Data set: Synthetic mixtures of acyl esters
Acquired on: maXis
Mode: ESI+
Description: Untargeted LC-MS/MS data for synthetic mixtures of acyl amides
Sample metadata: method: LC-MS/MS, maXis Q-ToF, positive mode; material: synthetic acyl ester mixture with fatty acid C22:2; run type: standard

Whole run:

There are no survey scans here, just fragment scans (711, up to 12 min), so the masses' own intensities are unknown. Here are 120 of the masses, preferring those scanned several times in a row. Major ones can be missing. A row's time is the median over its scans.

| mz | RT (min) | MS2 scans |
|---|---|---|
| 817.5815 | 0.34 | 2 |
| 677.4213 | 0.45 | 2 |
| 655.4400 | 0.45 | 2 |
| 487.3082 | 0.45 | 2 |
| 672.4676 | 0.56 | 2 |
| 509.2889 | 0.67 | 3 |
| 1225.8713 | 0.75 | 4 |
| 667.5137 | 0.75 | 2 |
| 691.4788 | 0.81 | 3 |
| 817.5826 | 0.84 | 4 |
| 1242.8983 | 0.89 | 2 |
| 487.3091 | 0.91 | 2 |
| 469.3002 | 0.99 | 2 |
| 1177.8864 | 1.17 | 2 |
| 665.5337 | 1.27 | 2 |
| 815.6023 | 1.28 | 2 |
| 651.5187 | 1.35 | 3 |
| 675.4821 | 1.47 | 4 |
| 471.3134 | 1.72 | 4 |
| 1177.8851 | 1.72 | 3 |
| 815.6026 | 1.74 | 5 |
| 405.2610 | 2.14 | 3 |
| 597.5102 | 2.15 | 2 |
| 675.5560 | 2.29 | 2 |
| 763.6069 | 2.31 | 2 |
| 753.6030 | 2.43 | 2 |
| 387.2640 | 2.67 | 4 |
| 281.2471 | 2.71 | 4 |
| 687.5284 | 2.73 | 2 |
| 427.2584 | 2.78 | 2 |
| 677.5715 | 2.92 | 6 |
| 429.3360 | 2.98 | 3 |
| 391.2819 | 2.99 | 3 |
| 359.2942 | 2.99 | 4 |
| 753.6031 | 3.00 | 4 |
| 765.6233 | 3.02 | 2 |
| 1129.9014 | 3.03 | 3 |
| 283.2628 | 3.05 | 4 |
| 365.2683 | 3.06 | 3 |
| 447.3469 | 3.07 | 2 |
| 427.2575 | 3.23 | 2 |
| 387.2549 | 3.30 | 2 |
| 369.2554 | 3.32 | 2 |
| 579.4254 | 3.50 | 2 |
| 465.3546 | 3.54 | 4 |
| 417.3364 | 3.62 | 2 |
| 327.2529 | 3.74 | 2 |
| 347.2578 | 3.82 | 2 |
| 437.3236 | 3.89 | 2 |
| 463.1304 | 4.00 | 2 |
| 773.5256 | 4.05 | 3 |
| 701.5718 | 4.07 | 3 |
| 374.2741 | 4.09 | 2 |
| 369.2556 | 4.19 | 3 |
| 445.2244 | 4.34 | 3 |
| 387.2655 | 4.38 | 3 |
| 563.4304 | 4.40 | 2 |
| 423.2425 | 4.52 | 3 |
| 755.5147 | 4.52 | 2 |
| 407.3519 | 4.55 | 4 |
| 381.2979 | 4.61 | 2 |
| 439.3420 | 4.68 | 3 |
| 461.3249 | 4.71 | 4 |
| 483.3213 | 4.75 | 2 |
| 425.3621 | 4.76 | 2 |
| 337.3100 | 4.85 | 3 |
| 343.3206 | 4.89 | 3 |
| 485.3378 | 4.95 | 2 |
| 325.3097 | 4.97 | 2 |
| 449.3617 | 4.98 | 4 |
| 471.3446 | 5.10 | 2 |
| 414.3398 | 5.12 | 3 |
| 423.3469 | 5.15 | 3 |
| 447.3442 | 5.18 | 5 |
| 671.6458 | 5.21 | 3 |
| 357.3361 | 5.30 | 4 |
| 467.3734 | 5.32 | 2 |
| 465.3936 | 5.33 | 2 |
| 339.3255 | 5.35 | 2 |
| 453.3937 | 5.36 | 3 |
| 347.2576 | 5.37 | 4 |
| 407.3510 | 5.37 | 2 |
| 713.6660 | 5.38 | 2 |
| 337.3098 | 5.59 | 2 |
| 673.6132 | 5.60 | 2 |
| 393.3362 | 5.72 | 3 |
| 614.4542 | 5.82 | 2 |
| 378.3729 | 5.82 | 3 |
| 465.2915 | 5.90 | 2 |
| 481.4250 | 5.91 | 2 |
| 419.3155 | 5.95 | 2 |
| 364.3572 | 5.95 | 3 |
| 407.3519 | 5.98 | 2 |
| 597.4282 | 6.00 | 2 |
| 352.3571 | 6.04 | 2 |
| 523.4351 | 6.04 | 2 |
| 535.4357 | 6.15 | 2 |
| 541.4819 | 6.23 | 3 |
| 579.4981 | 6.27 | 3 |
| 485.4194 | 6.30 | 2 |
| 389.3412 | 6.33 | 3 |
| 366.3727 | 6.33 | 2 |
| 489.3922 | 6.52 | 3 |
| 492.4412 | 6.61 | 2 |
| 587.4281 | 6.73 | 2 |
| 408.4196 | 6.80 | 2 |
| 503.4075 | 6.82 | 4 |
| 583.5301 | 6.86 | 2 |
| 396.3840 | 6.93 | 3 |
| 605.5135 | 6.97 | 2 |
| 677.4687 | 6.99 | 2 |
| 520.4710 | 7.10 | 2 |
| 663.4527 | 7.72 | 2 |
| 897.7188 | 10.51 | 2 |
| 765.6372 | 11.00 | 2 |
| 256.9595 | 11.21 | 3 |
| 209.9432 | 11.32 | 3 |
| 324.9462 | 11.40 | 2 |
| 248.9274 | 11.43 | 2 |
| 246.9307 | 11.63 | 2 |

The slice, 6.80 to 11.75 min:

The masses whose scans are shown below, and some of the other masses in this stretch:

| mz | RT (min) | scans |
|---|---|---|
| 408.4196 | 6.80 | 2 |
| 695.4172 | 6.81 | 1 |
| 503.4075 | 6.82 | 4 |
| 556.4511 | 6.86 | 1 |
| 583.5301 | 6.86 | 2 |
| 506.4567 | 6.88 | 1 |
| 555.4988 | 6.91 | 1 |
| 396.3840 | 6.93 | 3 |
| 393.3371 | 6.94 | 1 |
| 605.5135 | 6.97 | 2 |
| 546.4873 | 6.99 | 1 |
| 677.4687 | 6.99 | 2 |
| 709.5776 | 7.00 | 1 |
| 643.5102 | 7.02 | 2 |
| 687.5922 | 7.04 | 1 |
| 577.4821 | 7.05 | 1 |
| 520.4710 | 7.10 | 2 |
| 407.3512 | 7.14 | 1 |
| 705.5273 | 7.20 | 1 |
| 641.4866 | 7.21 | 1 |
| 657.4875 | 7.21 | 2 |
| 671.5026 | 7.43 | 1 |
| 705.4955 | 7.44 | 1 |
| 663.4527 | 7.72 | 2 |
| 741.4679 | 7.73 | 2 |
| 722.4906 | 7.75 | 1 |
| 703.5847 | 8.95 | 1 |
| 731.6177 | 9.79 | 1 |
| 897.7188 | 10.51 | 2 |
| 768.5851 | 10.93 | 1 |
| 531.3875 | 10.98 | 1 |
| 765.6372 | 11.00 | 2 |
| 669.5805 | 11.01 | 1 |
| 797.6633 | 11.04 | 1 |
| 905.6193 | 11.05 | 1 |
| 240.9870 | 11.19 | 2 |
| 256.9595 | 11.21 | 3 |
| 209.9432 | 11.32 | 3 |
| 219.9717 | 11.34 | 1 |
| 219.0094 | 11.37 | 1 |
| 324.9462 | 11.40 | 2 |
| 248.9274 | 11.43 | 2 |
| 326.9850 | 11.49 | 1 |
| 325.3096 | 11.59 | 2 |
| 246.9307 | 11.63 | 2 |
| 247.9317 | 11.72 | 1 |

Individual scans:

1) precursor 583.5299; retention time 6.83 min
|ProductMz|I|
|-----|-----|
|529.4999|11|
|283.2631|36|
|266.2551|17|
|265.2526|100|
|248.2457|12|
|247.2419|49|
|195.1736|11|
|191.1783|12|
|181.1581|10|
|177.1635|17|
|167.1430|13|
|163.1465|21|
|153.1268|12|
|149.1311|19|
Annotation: [M+H]+ of C36H70O5; a weak lead is 12-(12-hydroxyoctadecanoyloxy)octadecanoic acid, CCCCCCC(O)CCCCCCCCCCC(=O)OC(CCCCCC)CCCCCCCCCCC(=O)O or something close to it. Confidence 0.52.
Possible structures for C36H70O5 [M+H]+ (probability): 12-(12-hydroxyoctadecanoyloxy)octadecanoic acid, CCCCCCC(O)CCCCCCCCCCC(=O)OC(CCCCCC)CCCCCCCCCCC(=O)O: 23%; 12-(7-hydroxyoctadecanoyloxy)octadecanoic acid, CCCCCCCCCCCC(O)CCCCCC(=O)OC(CCCCCC)CCCCCCCCCCC(=O)O: 8%; 2-(12-hydroxyoctadecanoyloxy)octadecanoic acid, CCCCCCCCCCCCCCCCC(OC(=O)CCCCCCCCCCC(O)CCCCCC)C(=O)O: 8%; 2-(18-hydroxyoctadecanoyloxy)octadecanoic acid, CCCCCCCCCCCCCCCCC(OC(=O)CCCCCCCCCCCCCCCCCO)C(=O)O: 4%; none of these: 57%
Fragment ions: m/z 283.2631 C18H35O2+; m/z 265.2526 C18H33O+; m/z 247.2419 C18H31+; m/z 195.1736 C13H23O+; m/z 191.1783 C14H23+; m/z 181.1581 C12H21O+; m/z 167.1430 C11H19O+

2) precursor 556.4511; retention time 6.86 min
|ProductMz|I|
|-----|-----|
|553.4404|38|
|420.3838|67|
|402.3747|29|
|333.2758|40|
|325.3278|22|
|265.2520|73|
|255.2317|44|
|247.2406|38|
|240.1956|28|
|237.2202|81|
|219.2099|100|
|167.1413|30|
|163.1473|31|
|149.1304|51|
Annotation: No formula scored well. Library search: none.

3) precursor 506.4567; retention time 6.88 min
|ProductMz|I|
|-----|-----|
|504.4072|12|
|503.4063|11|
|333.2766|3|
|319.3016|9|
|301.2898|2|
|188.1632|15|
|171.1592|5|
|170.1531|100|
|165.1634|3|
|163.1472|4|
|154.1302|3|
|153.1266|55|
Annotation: Probably Cer 32:3;O2, C32H59NO3, as [M+H]+. Confidence 0.77.
Fragment ions: m/z 188.1632 C10H22NO2+; m/z 170.1531 C10H20NO+

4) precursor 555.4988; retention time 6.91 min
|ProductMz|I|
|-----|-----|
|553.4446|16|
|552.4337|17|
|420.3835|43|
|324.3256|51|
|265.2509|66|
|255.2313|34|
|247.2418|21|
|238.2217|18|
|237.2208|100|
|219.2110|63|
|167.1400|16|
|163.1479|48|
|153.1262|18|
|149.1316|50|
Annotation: Likely formula C34H66O5 ([M+H]+, ion C34H67O5+). Confidence 0.94.
Fragment ions: m/z 265.2509 C18H33O+; m/z 255.2313 C16H31O2+; m/z 247.2418 C18H31+; m/z 237.2208 C16H29O+; m/z 219.2110 C16H27+

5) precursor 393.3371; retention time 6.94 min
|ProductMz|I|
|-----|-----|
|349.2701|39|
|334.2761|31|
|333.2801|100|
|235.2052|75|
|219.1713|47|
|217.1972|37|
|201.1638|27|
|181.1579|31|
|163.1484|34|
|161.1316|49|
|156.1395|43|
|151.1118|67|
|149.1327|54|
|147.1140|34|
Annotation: No formula scored well. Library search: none.

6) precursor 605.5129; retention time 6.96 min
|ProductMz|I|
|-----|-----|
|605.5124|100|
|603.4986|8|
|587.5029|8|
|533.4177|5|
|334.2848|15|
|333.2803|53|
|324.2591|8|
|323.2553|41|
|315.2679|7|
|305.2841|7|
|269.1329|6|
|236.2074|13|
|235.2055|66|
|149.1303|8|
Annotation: [M+Na]+ of C36H70O5; a weak lead is 12-(12-hydroxyoctadecanoyloxy)octadecanoic acid, CCCCCCC(O)CCCCCCCCCCC(=O)OC(CCCCCC)CCCCCCCCCCC(=O)O or something close to it. Confidence 0.50. Class: Fatty Acyls. This ion alone may not settle the call.
Fragment ions: m/z 605.5124 C36H70NaO5+ precursor; m/z 533.4177 C31H58NaO5+ (loss of C5H12); m/z 323.2553 C18H36NaO3+; m/z 315.2679 C22H35O+; m/z 305.2841 C21H37O+; m/z 235.2055 C16H27O+

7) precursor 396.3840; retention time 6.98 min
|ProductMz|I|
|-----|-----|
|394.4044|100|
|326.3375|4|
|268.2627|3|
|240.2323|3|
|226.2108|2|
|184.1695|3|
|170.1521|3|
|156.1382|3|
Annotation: Tentative composition C25H50NO2+. A better scan would help confirm this. Some main peaks are unassigned, so the spectrum may be mixed.

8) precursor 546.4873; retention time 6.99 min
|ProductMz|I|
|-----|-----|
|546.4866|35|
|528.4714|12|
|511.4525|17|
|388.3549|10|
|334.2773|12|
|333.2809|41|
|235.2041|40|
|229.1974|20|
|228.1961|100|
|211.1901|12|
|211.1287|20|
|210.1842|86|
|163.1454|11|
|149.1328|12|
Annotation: Tentative composition C35H64NO3+. Confidence 0.61.
Fragment ions: m/z 546.4866 C35H64NO3+ precursor; m/z 388.3549 C26H46NO+; m/z 235.2041 C16H27O+; m/z 228.1961 C13H26NO2+; m/z 210.1842 C13H24NO+

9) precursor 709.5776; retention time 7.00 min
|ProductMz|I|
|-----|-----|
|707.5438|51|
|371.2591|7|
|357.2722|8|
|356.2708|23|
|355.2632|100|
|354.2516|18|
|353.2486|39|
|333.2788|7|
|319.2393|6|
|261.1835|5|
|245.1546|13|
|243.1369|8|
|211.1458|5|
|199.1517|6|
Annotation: Likely formula C46H76O5 ([M+H]+, ion C46H77O5+). Confidence 0.83.
Possible structures for C46H76O5 [M+H]+ (probability): CCCCCC=CCC=CCC=CCCCCCCCCC(=O)OC1CCC2(C)C(CCC3C2CC(O)C2(C)C(C(C)CCC(=O)O)CCC32)C1: 36%; none of these: 64%
Fragment ions: m/z 371.2591 C24H35O3+; m/z 356.2708 C24H36O2+•; m/z 355.2632 C24H35O2+; m/z 261.1835 C17H25O2+; m/z 243.1369 C16H19O2+

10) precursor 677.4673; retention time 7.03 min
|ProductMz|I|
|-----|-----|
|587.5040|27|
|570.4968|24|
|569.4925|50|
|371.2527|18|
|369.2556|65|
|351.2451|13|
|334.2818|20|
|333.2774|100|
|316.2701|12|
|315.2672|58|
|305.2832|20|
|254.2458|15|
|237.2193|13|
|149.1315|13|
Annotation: No formula scored well. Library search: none.

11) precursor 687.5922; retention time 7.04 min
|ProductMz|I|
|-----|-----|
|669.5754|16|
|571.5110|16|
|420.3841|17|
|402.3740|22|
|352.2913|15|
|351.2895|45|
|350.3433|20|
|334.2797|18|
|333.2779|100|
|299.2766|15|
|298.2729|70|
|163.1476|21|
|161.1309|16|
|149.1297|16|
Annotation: No formula scored well. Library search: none.

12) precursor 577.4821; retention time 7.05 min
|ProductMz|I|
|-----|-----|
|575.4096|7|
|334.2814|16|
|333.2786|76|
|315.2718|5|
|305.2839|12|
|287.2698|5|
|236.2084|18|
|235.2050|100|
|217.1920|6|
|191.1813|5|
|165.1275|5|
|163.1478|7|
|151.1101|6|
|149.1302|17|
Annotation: Tentative composition C36H65O5+. Confidence 0.79.
Fragment ions: m/z 305.2839 C21H37O+; m/z 235.2050 C16H27O+; m/z 165.1275 C11H17O+

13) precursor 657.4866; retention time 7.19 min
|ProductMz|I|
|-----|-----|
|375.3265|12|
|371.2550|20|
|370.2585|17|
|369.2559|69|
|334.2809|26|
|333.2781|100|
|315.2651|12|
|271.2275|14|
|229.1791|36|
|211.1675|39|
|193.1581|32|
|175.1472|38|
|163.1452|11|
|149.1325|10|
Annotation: No formula scored well. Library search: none.

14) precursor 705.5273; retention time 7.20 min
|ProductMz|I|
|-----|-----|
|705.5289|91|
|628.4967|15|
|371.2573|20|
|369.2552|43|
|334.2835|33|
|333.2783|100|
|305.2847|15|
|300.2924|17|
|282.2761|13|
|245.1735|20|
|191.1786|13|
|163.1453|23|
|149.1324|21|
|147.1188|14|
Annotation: No formula scored well. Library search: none.

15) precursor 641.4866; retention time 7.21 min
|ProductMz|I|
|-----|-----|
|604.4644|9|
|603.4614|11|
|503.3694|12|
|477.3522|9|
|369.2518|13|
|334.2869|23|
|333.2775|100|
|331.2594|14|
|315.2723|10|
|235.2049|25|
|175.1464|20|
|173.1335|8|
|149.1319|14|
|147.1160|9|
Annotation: No formula scored well. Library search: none.

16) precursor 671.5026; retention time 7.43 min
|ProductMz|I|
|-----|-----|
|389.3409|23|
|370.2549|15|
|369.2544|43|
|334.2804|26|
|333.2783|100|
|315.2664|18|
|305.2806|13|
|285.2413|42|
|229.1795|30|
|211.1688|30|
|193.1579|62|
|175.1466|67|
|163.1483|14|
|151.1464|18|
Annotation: No formula scored well. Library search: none.

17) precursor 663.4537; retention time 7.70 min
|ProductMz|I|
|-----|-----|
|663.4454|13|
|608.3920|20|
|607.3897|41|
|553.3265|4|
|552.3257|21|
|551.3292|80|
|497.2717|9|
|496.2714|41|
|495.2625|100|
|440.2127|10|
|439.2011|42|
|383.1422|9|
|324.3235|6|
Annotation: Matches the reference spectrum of Tris(2,4-di-tert-butylphenyl)phosphate. Formula C42H63O4P, ion [M+H]+, structure CC(C)(C)c1ccc(OP(=O)(Oc2ccc(C(C)(C)C)cc2C(C)(C)C)Oc2ccc(C(C)(C)C)cc2C(C)(C)C)c(C(C)(C)C)c1. (Organic acids and derivatives > Organic phosphoric acids and derivatives).
Fragment ions: m/z 663.4454 C42H64O4P+ precursor; m/z 607.3897 C38H56O4P+ (loss of C4H8); m/z 551.3292 C34H48O4P+; m/z 496.2714 C30H41O4P+•; m/z 439.2011 C26H32O4P+

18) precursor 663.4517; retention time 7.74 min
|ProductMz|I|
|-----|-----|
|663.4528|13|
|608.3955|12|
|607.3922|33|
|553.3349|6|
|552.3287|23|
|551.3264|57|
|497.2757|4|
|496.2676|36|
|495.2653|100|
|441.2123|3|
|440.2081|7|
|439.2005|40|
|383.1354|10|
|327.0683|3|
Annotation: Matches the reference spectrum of Tris(2,4-di-tert-butylphenyl)phosphate. Formula C42H63O4P, ion [M+H]+, structure CC(C)(C)c1ccc(OP(=O)(Oc2ccc(C(C)(C)C)cc2C(C)(C)C)Oc2ccc(C(C)(C)C)cc2C(C)(C)C)c(C(C)(C)C)c1.
Fragment ions: m/z 663.4528 C42H64O4P+ precursor; m/z 607.3922 C38H56O4P+ (loss of C4H8); m/z 551.3264 C34H48O4P+; m/z 495.2653 C30H40O4P+; m/z 439.2005 C26H32O4P+

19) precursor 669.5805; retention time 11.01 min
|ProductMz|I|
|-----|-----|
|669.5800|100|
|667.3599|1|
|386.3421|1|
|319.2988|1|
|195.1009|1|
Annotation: Tentative composition C44H77O4+. Confidence 0.62.
Fragment ions: m/z 669.5800 C44H77O4+ precursor; m/z 319.2988 C22H39O+; m/z 195.1009 C11H15O3+

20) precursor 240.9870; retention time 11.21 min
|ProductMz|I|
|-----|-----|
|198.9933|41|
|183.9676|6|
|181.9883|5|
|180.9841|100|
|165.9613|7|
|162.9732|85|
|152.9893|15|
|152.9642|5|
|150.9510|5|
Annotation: Likely inorganic or metal-containing ion. Confidence 0.80.

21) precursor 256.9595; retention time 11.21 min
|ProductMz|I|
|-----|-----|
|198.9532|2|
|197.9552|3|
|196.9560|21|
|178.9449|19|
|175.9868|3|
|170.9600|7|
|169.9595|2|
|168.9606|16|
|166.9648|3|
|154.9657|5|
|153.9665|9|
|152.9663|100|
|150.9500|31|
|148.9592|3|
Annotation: Likely inorganic or metal-containing ion. Confidence 0.80.

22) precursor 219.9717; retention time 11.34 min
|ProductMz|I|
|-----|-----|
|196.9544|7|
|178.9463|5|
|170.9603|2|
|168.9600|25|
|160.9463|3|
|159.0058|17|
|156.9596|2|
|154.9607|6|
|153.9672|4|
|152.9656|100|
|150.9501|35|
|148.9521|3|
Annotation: Likely inorganic or metal-containing ion. Confidence 0.80.

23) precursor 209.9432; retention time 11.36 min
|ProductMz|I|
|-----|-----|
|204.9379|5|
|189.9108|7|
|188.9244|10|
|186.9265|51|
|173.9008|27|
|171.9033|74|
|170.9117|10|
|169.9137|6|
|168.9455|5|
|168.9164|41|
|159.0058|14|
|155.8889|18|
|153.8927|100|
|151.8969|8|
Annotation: Likely inorganic or metal-containing ion. Confidence 0.80.

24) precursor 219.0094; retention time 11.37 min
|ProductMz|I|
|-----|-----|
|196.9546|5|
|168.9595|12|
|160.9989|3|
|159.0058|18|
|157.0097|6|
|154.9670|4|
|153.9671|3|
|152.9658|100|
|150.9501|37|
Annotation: Likely inorganic or metal-containing ion. Confidence 0.80.

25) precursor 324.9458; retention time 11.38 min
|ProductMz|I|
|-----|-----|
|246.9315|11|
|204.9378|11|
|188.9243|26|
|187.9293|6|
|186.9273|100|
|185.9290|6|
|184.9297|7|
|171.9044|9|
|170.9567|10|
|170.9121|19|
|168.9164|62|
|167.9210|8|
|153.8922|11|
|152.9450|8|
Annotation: Likely inorganic or metal-containing ion. Confidence 0.80.

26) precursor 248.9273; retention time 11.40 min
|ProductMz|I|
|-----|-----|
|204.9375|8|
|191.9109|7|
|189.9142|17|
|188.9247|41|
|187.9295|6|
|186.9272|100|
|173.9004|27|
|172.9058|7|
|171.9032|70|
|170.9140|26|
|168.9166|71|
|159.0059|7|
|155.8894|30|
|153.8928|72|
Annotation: Likely inorganic or metal-containing ion. Confidence 0.80.

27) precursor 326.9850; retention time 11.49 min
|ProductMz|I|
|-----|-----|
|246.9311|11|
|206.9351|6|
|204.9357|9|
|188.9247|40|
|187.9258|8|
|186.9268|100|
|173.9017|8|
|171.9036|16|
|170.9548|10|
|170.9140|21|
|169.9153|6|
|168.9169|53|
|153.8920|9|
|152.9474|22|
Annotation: Likely inorganic or metal-containing ion. Confidence 0.80.

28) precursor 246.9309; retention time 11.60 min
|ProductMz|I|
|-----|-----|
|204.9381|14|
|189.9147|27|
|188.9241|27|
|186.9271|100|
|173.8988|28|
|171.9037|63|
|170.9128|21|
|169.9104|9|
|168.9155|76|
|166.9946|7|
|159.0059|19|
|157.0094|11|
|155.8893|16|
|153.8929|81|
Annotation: Likely inorganic or metal-containing ion. Confidence 0.80.

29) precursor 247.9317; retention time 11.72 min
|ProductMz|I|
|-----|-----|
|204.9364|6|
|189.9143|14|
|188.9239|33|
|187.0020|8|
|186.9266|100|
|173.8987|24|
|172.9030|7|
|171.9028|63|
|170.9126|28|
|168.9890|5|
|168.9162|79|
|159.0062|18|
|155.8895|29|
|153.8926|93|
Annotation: Likely inorganic or metal-containing ion. Confidence 0.80.

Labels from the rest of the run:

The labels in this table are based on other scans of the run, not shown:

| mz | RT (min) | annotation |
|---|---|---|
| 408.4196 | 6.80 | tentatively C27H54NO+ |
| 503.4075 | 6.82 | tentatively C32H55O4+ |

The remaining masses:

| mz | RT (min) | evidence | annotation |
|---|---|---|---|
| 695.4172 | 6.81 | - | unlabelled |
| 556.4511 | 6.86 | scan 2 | unlabelled |
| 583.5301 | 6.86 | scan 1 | tentatively 12-(12-hydroxyoctadecanoyloxy)octadecanoic acid or an isomer, C36H70O5 [M+H]+, usually a lab contaminant |
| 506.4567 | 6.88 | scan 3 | likely Cer 32:3;O2, C32H59NO3 [M+H]+ |
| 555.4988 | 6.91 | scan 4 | probably C34H66O5 [M+H]+ |
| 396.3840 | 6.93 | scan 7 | tentatively C25H50NO2+ (the spectrum may be mixed) |
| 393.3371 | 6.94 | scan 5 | unlabelled |
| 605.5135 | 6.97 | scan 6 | tentatively 12-(12-hydroxyoctadecanoyloxy)octadecanoic acid or an isomer, C36H70O5 [M+Na]+, usually a lab contaminant |
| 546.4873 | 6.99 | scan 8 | tentatively C35H64NO3+ |
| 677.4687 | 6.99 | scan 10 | unlabelled |
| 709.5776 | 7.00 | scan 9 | probably C46H76O5 [M+H]+ |
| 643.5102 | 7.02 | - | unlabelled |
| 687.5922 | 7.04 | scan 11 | unlabelled |
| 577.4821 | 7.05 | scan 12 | tentatively C36H65O5+ |
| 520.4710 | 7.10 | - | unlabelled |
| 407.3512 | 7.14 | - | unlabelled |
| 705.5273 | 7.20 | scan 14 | unlabelled |
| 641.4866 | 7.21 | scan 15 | unlabelled |
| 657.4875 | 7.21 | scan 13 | unlabelled |
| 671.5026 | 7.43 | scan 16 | unlabelled |
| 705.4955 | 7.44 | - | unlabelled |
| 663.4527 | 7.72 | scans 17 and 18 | putatively Tris(2,4-di-tert-butylphenyl)phosphate, C42H63O4P [M+H]+, usually a lab contaminant |
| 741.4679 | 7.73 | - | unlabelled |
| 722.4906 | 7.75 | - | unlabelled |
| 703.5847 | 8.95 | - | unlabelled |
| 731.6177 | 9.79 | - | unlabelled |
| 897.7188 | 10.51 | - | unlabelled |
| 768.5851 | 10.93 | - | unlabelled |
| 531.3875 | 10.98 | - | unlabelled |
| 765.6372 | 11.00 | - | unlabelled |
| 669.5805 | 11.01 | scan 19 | tentatively C44H77O4+ |
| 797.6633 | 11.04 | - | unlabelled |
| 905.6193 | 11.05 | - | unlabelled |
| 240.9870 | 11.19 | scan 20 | probably an inorganic or metal-containing ion |
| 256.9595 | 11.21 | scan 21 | probably an inorganic or metal-containing ion |
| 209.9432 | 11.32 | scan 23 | probably an inorganic or metal-containing ion |
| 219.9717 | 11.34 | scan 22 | probably an inorganic or metal-containing ion |
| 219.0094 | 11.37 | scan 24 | probably an inorganic or metal-containing ion |
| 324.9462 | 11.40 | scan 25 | probably an inorganic or metal-containing ion |
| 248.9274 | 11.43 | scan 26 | probably an inorganic or metal-containing ion |
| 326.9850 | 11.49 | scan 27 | probably an inorganic or metal-containing ion |
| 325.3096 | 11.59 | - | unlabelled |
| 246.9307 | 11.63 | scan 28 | probably an inorganic or metal-containing ion |
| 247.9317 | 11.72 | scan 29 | probably an inorganic or metal-containing ion |